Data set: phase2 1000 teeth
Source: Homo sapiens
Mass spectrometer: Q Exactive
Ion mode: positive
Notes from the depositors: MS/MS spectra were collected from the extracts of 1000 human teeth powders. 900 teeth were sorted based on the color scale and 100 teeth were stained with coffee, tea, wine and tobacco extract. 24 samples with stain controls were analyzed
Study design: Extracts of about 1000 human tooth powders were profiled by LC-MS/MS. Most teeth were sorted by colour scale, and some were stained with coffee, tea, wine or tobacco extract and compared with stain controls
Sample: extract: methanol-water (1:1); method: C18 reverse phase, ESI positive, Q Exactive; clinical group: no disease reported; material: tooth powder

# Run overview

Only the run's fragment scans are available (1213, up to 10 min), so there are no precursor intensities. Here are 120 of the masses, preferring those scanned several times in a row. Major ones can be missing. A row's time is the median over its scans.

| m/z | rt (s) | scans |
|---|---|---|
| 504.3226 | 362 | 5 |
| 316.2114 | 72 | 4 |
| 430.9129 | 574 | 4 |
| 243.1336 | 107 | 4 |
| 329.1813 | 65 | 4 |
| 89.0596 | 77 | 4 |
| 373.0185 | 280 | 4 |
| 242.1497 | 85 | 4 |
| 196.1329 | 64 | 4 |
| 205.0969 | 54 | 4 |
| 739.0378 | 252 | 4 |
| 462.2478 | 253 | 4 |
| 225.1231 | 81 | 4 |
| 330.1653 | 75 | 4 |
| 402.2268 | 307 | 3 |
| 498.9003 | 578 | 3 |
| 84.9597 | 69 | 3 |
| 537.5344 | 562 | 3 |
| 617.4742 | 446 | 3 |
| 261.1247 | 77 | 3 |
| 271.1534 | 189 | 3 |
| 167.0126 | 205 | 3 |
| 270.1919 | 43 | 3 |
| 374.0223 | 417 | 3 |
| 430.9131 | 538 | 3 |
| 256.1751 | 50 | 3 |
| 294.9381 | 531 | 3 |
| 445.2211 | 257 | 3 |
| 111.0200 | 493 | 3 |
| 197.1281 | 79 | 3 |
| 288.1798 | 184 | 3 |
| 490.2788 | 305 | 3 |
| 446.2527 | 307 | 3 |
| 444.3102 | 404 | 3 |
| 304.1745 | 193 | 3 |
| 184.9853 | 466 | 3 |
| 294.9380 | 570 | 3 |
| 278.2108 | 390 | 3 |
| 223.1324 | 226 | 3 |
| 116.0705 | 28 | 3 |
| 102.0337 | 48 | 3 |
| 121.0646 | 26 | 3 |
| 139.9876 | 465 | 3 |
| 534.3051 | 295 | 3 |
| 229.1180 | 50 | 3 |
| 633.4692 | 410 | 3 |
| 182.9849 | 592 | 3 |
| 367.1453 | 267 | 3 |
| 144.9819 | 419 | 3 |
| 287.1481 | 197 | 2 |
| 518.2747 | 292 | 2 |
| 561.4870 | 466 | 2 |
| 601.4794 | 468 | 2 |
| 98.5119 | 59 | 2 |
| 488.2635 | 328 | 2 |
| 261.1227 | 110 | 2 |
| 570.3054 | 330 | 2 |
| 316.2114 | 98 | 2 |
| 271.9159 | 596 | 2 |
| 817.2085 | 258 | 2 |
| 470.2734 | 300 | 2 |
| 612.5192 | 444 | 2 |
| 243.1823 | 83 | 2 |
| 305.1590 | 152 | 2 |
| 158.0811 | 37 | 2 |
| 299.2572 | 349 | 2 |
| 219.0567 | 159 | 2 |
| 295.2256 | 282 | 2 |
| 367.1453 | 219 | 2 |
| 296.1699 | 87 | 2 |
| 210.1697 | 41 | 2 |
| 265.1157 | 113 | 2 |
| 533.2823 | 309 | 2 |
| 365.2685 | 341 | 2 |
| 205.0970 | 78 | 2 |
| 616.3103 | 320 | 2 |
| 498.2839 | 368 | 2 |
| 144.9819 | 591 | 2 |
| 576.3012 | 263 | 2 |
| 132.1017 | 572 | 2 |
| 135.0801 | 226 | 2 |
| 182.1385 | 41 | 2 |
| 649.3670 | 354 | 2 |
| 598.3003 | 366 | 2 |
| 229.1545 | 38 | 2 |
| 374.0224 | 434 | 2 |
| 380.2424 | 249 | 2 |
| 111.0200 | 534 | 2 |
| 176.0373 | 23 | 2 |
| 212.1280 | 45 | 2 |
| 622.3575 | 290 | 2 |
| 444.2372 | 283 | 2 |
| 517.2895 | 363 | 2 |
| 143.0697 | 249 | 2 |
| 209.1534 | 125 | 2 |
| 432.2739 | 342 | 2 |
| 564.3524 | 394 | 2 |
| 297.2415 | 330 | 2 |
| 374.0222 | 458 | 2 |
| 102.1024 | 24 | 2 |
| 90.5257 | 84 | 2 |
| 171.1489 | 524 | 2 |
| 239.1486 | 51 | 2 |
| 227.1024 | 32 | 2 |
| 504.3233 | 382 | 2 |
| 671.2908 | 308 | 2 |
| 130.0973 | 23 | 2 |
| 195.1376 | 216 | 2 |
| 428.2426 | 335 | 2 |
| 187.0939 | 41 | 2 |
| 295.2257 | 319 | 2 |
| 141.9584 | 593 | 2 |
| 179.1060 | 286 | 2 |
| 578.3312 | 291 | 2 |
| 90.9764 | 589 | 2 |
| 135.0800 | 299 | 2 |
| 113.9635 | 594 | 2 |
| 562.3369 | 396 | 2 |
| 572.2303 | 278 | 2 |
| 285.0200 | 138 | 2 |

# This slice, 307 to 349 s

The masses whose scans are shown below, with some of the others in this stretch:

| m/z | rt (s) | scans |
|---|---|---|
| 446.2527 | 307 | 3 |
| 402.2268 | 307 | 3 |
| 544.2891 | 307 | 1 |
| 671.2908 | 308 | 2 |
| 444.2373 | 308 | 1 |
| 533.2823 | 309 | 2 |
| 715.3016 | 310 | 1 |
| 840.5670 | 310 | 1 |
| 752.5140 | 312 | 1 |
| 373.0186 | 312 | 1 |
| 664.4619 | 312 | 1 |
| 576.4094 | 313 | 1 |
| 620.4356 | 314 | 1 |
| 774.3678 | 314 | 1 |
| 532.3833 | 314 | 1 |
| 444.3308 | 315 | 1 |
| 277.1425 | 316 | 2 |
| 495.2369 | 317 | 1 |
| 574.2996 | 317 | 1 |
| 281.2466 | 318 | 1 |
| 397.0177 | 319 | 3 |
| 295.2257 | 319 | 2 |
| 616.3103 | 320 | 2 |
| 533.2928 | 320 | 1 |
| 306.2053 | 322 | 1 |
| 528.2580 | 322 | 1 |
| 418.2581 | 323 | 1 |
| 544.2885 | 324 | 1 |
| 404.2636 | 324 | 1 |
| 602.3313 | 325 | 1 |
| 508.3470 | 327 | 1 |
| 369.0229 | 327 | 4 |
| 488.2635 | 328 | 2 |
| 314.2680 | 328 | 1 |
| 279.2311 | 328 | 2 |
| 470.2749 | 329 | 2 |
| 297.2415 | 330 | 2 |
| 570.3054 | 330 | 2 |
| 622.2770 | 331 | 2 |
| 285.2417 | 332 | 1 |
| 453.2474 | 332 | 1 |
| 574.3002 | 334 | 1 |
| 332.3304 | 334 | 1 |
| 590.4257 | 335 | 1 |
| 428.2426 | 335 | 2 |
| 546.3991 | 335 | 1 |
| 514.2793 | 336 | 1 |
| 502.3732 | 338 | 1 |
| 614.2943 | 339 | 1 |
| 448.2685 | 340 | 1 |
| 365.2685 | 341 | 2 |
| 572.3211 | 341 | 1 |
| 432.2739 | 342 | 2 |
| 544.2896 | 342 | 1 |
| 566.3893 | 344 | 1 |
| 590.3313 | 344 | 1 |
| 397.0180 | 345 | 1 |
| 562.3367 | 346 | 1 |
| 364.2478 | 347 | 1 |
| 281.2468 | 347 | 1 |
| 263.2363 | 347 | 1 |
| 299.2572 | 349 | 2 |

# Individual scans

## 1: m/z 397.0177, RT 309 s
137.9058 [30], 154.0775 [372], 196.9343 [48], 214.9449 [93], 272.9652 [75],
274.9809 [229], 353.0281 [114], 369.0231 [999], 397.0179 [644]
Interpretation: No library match. Ranked ion formulas (unconfirmed): C19H14BrN2O3+ 0.32. Mass differences fit CO to 369.0231, CO2 to 353.0281.

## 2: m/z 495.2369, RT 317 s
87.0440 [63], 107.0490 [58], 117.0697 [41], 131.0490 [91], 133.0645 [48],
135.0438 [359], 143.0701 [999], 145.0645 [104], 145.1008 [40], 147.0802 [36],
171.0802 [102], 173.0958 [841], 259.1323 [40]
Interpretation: Peaks explained: 173.0958 C12H13O+, 143.0701 C7H11O3+. The ion is C29H35O7+. Confidence 1.00.

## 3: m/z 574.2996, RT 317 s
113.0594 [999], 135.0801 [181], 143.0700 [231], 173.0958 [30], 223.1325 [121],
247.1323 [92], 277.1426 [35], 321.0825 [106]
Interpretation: Assigned product ions: 143.0700 C7H11O3+, 135.0801 C9H11O+, 113.0594 C6H9O2+. C31H44NO9+; most likely C31H40O9 as [M+NH4]+. No structure assigned. Confidence 0.95.
Ranked candidates for C31H40O9 [M+NH4]+: C=C(C)C(=O)OCC(O)COc1ccc(C(C)(C)c2ccc(OCC(O)COC(=O)CCCC(C)=O)cc2)cc1 (in silico) 8%; C=C(C)C(=O)OCC(O)COc1ccc(C(C)(C)c2ccc(OCC(O)COC(=O)CCCCC=O)cc2)cc1 6%; other 86%

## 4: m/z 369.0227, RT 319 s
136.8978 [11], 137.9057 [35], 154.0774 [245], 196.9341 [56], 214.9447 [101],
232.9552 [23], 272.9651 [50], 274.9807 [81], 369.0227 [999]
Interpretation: Reads as inorganic or metal-containing ion. Confidence 0.80.

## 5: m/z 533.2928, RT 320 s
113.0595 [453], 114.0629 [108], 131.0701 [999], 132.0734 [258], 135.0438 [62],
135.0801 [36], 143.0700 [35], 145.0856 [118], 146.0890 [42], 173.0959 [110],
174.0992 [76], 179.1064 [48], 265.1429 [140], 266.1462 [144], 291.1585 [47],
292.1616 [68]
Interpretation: C29H42NO8+; most likely C29H38O8 as [M+NH4]+. No structure assigned. The selected precursor is its M+1 isotope peak. Confidence 0.74.

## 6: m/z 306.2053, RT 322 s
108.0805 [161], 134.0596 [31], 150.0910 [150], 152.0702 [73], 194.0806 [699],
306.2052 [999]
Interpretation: Fragments: 194.0806 C10H12NO3+, 152.0702 C8H10NO2+, 150.0910 C9H12NO+, 134.0596 C8H8NO+, 108.0805 C7H10N+. C18H28NO3+; most likely C18H27NO3 as [M+H]+. No structure assigned. Confidence 0.98. Likely class: Benzene and substituted derivatives.

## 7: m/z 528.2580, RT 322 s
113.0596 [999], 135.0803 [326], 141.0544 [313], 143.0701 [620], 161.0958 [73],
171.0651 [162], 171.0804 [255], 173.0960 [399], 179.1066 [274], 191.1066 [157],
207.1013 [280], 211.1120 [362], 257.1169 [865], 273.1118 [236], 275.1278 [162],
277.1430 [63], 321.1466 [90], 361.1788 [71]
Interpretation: Peaks explained: 257.1169 C16H17O3+, 211.1120 C15H15O+, 173.0960 C12H13O+, 143.0701 C7H11O3+, 135.0803 C9H11O+, 113.0596 C6H9O2+. C29H38NO8+; most likely C29H34O8 as [M+NH4]+. No structure assigned. Confidence 0.98.

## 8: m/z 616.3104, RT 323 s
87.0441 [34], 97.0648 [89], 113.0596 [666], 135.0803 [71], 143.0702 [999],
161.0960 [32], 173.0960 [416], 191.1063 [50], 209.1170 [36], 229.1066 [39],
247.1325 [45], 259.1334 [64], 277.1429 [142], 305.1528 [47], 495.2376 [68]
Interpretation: Assigned ions: 173.0960 C12H13O+, 143.0702 C7H11O3+, 113.0596 C6H9O2+. C33H46NO10+; most likely C33H42O10 as [M+NH4]+. No structure assigned. Confidence 0.95. Likely class: Benzene and substituted derivatives.

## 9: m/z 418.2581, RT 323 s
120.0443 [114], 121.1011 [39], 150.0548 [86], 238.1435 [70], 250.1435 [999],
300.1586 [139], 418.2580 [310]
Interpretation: Assigned product ions: 300.1586 C18H22NO3+, 250.1435 C14H20NO3+. C24H36NO5+; most likely C24H35NO5 as [M+H]+. No structure assigned. Confidence 0.87.

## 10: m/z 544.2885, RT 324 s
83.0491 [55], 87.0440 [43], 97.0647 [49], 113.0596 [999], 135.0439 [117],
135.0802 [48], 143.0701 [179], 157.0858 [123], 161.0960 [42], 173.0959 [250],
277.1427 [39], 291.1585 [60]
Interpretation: C30H42NO8+; most likely C30H38O8 as [M+NH4]+. No structure assigned. Confidence 0.86. Likely class: Benzene and substituted derivatives. This scan alone may not settle the call.
Ranked candidates for C30H38O8 [M+NH4]+: C=C(C)C(=O)OCC(O)COc1ccc(C(C)(C)c2ccc(OCC(COC(=O)C(=C)C)OC)cc2)cc1 (in silico) 7%; C=C(C)C(=O)OCC(O)COc1ccc(C(C)(C)c2ccc(OCC(COC)OC(=O)C(=C)C)cc2)cc1 (in silico) 4%; C=C(C)C(=O)OCC(O)COc1ccc(C(C)(C)c2ccc(OCC(O)COC(=O)C(=C)C)cc2C)cc1 4%; other 85%

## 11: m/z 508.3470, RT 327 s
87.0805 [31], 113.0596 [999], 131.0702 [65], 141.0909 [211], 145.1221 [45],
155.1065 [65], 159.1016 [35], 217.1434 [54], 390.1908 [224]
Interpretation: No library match. Ranked ion formulas (unconfirmed): C25H50NO9+ 0.70. The first would be C25H46O9 as [M+NH4]+. Under C25H50NO9+: assigned ions: 155.1065 C9H15O2+, 141.0909 C8H13O2+, 131.0702 C6H11O3+, 113.0596 C6H9O2+.

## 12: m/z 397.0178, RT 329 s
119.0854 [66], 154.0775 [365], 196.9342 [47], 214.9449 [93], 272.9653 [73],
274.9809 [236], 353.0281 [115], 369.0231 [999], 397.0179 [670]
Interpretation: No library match. Ranked ion formulas (unconfirmed): C19H14BrN2O3+ 0.30. Mass differences fit CO to 369.0231, CO2 to 353.0281. Fragments with one fitting formula: 119.0854 C9H11+.

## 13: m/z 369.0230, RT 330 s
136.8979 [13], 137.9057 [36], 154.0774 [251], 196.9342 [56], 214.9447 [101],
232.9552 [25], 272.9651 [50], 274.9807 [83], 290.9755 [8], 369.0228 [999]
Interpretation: Reads as inorganic or metal-containing ion. Confidence 0.80.

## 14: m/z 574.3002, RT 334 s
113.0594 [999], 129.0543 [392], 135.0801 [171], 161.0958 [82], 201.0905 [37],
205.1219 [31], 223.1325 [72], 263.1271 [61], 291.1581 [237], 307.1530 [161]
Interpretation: Fragments: 291.1581 C17H23O4+, 129.0543 C6H9O3+, 113.0594 C6H9O2+. Tentatively C=C(C)C(=O)OCCOCCOc1ccc(C(C)(C)c2ccc(OCCOOCCOC(=O)C(=C)C)cc2)cc1 or a related isomer (C31H40O9, [M+NH4]+). Confidence 0.53.
Ranked candidates for C31H40O9 [M+NH4]+: C=C(C)C(=O)OCCOCCOc1ccc(C(C)(C)c2ccc(OCCOOCCOC(=O)C(=C)C)cc2)cc1 19%; C=C(C)C(=O)OCCOCCOc1ccc(C(C)(C)c2ccc(OCCOCCOC(=O)C(=C)CO)cc2)cc1 (in silico) 3%; other 78%

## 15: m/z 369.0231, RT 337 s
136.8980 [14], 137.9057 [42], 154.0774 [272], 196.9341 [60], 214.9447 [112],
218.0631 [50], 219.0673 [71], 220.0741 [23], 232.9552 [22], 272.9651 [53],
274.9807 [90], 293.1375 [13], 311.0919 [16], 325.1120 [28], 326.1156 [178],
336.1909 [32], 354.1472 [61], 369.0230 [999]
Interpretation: Reads as inorganic or metal-containing ion. Confidence 0.80.

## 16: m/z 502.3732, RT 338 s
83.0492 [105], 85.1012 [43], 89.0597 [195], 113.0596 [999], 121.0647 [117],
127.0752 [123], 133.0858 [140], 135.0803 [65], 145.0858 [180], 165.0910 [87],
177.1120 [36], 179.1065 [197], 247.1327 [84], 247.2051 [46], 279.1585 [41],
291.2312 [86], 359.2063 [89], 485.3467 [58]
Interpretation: The ion is C27H52NO7+. Confidence 0.99.

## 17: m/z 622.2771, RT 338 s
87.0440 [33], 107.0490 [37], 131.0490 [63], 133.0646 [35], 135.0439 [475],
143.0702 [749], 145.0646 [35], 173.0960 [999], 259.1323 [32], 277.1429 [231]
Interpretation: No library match. Ranked ion formulas (unconfirmed): C38H40NO7+ 0.09. Fragments with one fitting formula: 143.0702 C7H11O3+.

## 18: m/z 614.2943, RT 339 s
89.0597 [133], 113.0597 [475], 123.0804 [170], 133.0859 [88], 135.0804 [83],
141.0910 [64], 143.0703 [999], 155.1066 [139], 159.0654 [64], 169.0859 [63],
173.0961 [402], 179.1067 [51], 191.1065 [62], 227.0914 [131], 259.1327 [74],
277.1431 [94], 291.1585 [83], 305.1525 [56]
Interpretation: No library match. Ranked ion formulas (unconfirmed): C33H44NO10+ 0.56. Under C33H44NO10+: fragments: 173.0961 C12H13O+, 155.1066 C9H15O2+, 143.0703 C7H11O3+, 123.0804 C8H11O+, 113.0597 C6H9O2+, 89.0597 C4H9O2+.

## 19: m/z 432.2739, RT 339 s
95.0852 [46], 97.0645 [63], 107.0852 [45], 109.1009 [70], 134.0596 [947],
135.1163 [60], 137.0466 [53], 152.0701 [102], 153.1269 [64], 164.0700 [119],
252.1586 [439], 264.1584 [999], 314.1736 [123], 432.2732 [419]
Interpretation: Assigned product ions: 264.1584 C15H22NO3+, 252.1586 C14H22NO3+, 134.0596 C8H8NO+. The ion is C25H38NO5+. Confidence 0.97.

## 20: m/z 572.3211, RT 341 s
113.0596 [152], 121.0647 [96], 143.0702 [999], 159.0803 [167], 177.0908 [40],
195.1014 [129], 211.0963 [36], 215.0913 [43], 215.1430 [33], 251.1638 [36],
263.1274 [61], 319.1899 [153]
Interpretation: Peaks explained: 319.1899 C19H27O4+, 159.0803 C11H11O+, 143.0702 C7H11O3+, 113.0596 C6H9O2+. C32H46NO8+; most likely C32H42O8 as [M+NH4]+. No structure assigned. Confidence 0.99.

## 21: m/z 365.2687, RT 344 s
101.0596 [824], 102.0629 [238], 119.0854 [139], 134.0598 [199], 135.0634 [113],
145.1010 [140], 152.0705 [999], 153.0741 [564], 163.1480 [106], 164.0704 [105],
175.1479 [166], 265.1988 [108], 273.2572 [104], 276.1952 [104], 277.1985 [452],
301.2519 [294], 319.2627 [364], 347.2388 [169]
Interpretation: The ion is C22H37O4+. This scan alone may not settle the call.

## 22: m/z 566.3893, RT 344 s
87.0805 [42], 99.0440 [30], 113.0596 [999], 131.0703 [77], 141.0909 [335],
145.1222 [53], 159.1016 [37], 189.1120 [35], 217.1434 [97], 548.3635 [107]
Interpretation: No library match. Ranked ion formulas (unconfirmed): C28H56NO10+ 0.75. The first would be C28H52O10 as [M+NH4]+. Fragments with one fitting formula: 145.1222 C8H17O2+, 141.0909 C8H13O2+, 131.0703 C6H11O3+, 113.0596 C6H9O2+.

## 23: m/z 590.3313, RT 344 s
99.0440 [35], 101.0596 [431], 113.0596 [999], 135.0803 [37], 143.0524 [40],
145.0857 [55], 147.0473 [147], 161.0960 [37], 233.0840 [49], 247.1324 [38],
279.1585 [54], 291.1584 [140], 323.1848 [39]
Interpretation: Assigned ions: 291.1584 C17H23O4+, 279.1585 C16H23O4+, 145.0857 C7H13O3+, 113.0596 C6H9O2+, 101.0596 C5H9O2+. C32H48NO9+; most likely C32H44O9 as [M+NH4]+. No structure assigned. Confidence 0.97.

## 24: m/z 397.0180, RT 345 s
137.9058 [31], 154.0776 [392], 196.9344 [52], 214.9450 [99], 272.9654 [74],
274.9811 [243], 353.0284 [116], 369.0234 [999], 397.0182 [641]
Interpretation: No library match. Ranked ion formulas (unconfirmed): C16H15BrFN2O4+ 0.09. Mass differences fit CO to 369.0234, CO2 to 353.0284.

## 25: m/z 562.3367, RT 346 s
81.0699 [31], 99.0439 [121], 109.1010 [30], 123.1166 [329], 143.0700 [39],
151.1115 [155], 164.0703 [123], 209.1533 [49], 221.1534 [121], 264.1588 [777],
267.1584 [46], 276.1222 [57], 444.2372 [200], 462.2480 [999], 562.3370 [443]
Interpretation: Fragments: 462.2480 C25H36NO7+, 264.1588 C15H22NO3+. The ion is C31H48NO8+. Confidence 0.90.

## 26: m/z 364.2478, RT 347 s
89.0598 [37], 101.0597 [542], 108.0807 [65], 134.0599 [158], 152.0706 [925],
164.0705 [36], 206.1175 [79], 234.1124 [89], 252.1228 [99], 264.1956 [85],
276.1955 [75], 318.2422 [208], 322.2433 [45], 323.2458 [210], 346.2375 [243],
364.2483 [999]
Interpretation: Assigned product ions: 152.0706 C8H10NO2+, 101.0597 C5H9O2+. C21H34NO4+; most likely C21H33NO4 as [M+H]+. No structure assigned. Confidence 0.92.

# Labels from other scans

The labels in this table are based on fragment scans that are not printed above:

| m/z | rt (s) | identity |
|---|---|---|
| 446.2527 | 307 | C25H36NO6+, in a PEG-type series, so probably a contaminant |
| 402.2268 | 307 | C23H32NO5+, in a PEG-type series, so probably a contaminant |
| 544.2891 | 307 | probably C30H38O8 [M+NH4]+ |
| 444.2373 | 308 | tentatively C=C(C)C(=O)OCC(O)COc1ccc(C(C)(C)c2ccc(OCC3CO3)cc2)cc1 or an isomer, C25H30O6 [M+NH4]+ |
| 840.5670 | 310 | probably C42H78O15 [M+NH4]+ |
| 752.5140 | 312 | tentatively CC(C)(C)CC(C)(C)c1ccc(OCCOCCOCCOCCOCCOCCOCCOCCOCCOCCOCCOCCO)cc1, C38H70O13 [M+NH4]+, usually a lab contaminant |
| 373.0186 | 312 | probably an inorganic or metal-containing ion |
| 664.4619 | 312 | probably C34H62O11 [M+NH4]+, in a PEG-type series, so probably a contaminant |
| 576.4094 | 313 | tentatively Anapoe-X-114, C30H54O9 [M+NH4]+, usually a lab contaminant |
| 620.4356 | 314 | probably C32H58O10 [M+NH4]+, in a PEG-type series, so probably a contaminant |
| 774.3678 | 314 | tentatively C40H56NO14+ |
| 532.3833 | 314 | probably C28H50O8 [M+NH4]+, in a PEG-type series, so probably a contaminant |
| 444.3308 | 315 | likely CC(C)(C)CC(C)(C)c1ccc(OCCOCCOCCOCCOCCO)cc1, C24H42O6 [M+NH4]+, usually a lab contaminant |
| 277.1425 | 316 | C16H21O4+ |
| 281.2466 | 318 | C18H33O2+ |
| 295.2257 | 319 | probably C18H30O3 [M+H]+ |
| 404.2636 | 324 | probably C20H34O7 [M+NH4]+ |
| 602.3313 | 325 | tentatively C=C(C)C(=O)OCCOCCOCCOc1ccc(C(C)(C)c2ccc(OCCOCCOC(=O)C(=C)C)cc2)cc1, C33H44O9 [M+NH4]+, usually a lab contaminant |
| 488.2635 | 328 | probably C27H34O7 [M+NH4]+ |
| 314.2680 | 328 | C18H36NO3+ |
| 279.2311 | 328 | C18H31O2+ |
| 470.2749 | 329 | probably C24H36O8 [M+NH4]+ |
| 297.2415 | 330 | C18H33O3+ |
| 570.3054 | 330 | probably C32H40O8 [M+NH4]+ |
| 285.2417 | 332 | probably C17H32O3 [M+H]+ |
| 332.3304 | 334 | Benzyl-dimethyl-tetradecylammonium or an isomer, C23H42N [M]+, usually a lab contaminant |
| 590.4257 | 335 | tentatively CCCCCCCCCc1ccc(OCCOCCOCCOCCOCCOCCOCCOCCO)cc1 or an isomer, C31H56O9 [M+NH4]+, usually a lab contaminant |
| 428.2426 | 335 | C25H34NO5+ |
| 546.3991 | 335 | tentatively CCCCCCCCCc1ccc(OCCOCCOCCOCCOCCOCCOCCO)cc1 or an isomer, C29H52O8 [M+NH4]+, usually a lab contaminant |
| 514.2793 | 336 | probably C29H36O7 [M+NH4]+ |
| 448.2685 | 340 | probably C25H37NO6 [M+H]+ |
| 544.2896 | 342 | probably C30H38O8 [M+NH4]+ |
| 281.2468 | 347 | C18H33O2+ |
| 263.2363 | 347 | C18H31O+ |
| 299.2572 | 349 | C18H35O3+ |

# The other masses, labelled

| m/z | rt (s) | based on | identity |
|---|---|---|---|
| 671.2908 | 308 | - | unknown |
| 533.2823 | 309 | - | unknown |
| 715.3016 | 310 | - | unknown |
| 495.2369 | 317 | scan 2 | C29H35O7+ |
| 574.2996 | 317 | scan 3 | probably C31H40O9 [M+NH4]+ |
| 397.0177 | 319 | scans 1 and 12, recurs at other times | unknown (perhaps background, or a peak's tail) |
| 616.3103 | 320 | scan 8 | probably C33H42O10 [M+NH4]+ |
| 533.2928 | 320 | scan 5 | perhaps an isotope peak of C29H42NO8+ |
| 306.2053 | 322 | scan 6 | probably C18H27NO3 [M+H]+ |
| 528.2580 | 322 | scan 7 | probably C29H34O8 [M+NH4]+ |
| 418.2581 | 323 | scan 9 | probably C24H35NO5 [M+H]+ |
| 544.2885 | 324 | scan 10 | probably C30H38O8 [M+NH4]+ |
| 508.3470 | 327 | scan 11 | unknown |
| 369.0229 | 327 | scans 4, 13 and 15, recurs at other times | probably an inorganic or metal-containing ion (perhaps background, or a peak's tail) |
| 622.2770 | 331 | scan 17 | unknown |
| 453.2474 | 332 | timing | probably [M+H]+ of the molecule that gives 470.2749 (C24H36O8) |
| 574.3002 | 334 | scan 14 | tentatively C=C(C)C(=O)OCCOCCOc1ccc(C(C)(C)c2ccc(OCCOOCCOC(=O)C(=C)C)cc2)cc1 or an isomer, C31H40O9 [M+NH4]+ |
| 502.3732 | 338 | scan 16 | C27H52NO7+ |
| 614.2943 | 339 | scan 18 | unknown |
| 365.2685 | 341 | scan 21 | probably C22H37O4+ |
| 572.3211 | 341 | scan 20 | probably C32H42O8 [M+NH4]+ |
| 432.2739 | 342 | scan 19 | C25H38NO5+ |
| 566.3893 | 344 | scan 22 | unknown |
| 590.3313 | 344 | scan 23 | probably C32H44O9 [M+NH4]+ |
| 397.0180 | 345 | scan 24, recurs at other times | unknown (perhaps background, or a peak's tail) |
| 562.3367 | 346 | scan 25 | C31H48NO8+ |
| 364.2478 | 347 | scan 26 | probably C21H33NO4 [M+H]+ |

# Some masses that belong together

- At 329 s, 2 masses probably come from one molecule, C24H36O8: 470.2749 [M+NH4]+ and 453.2474 [M+H]+.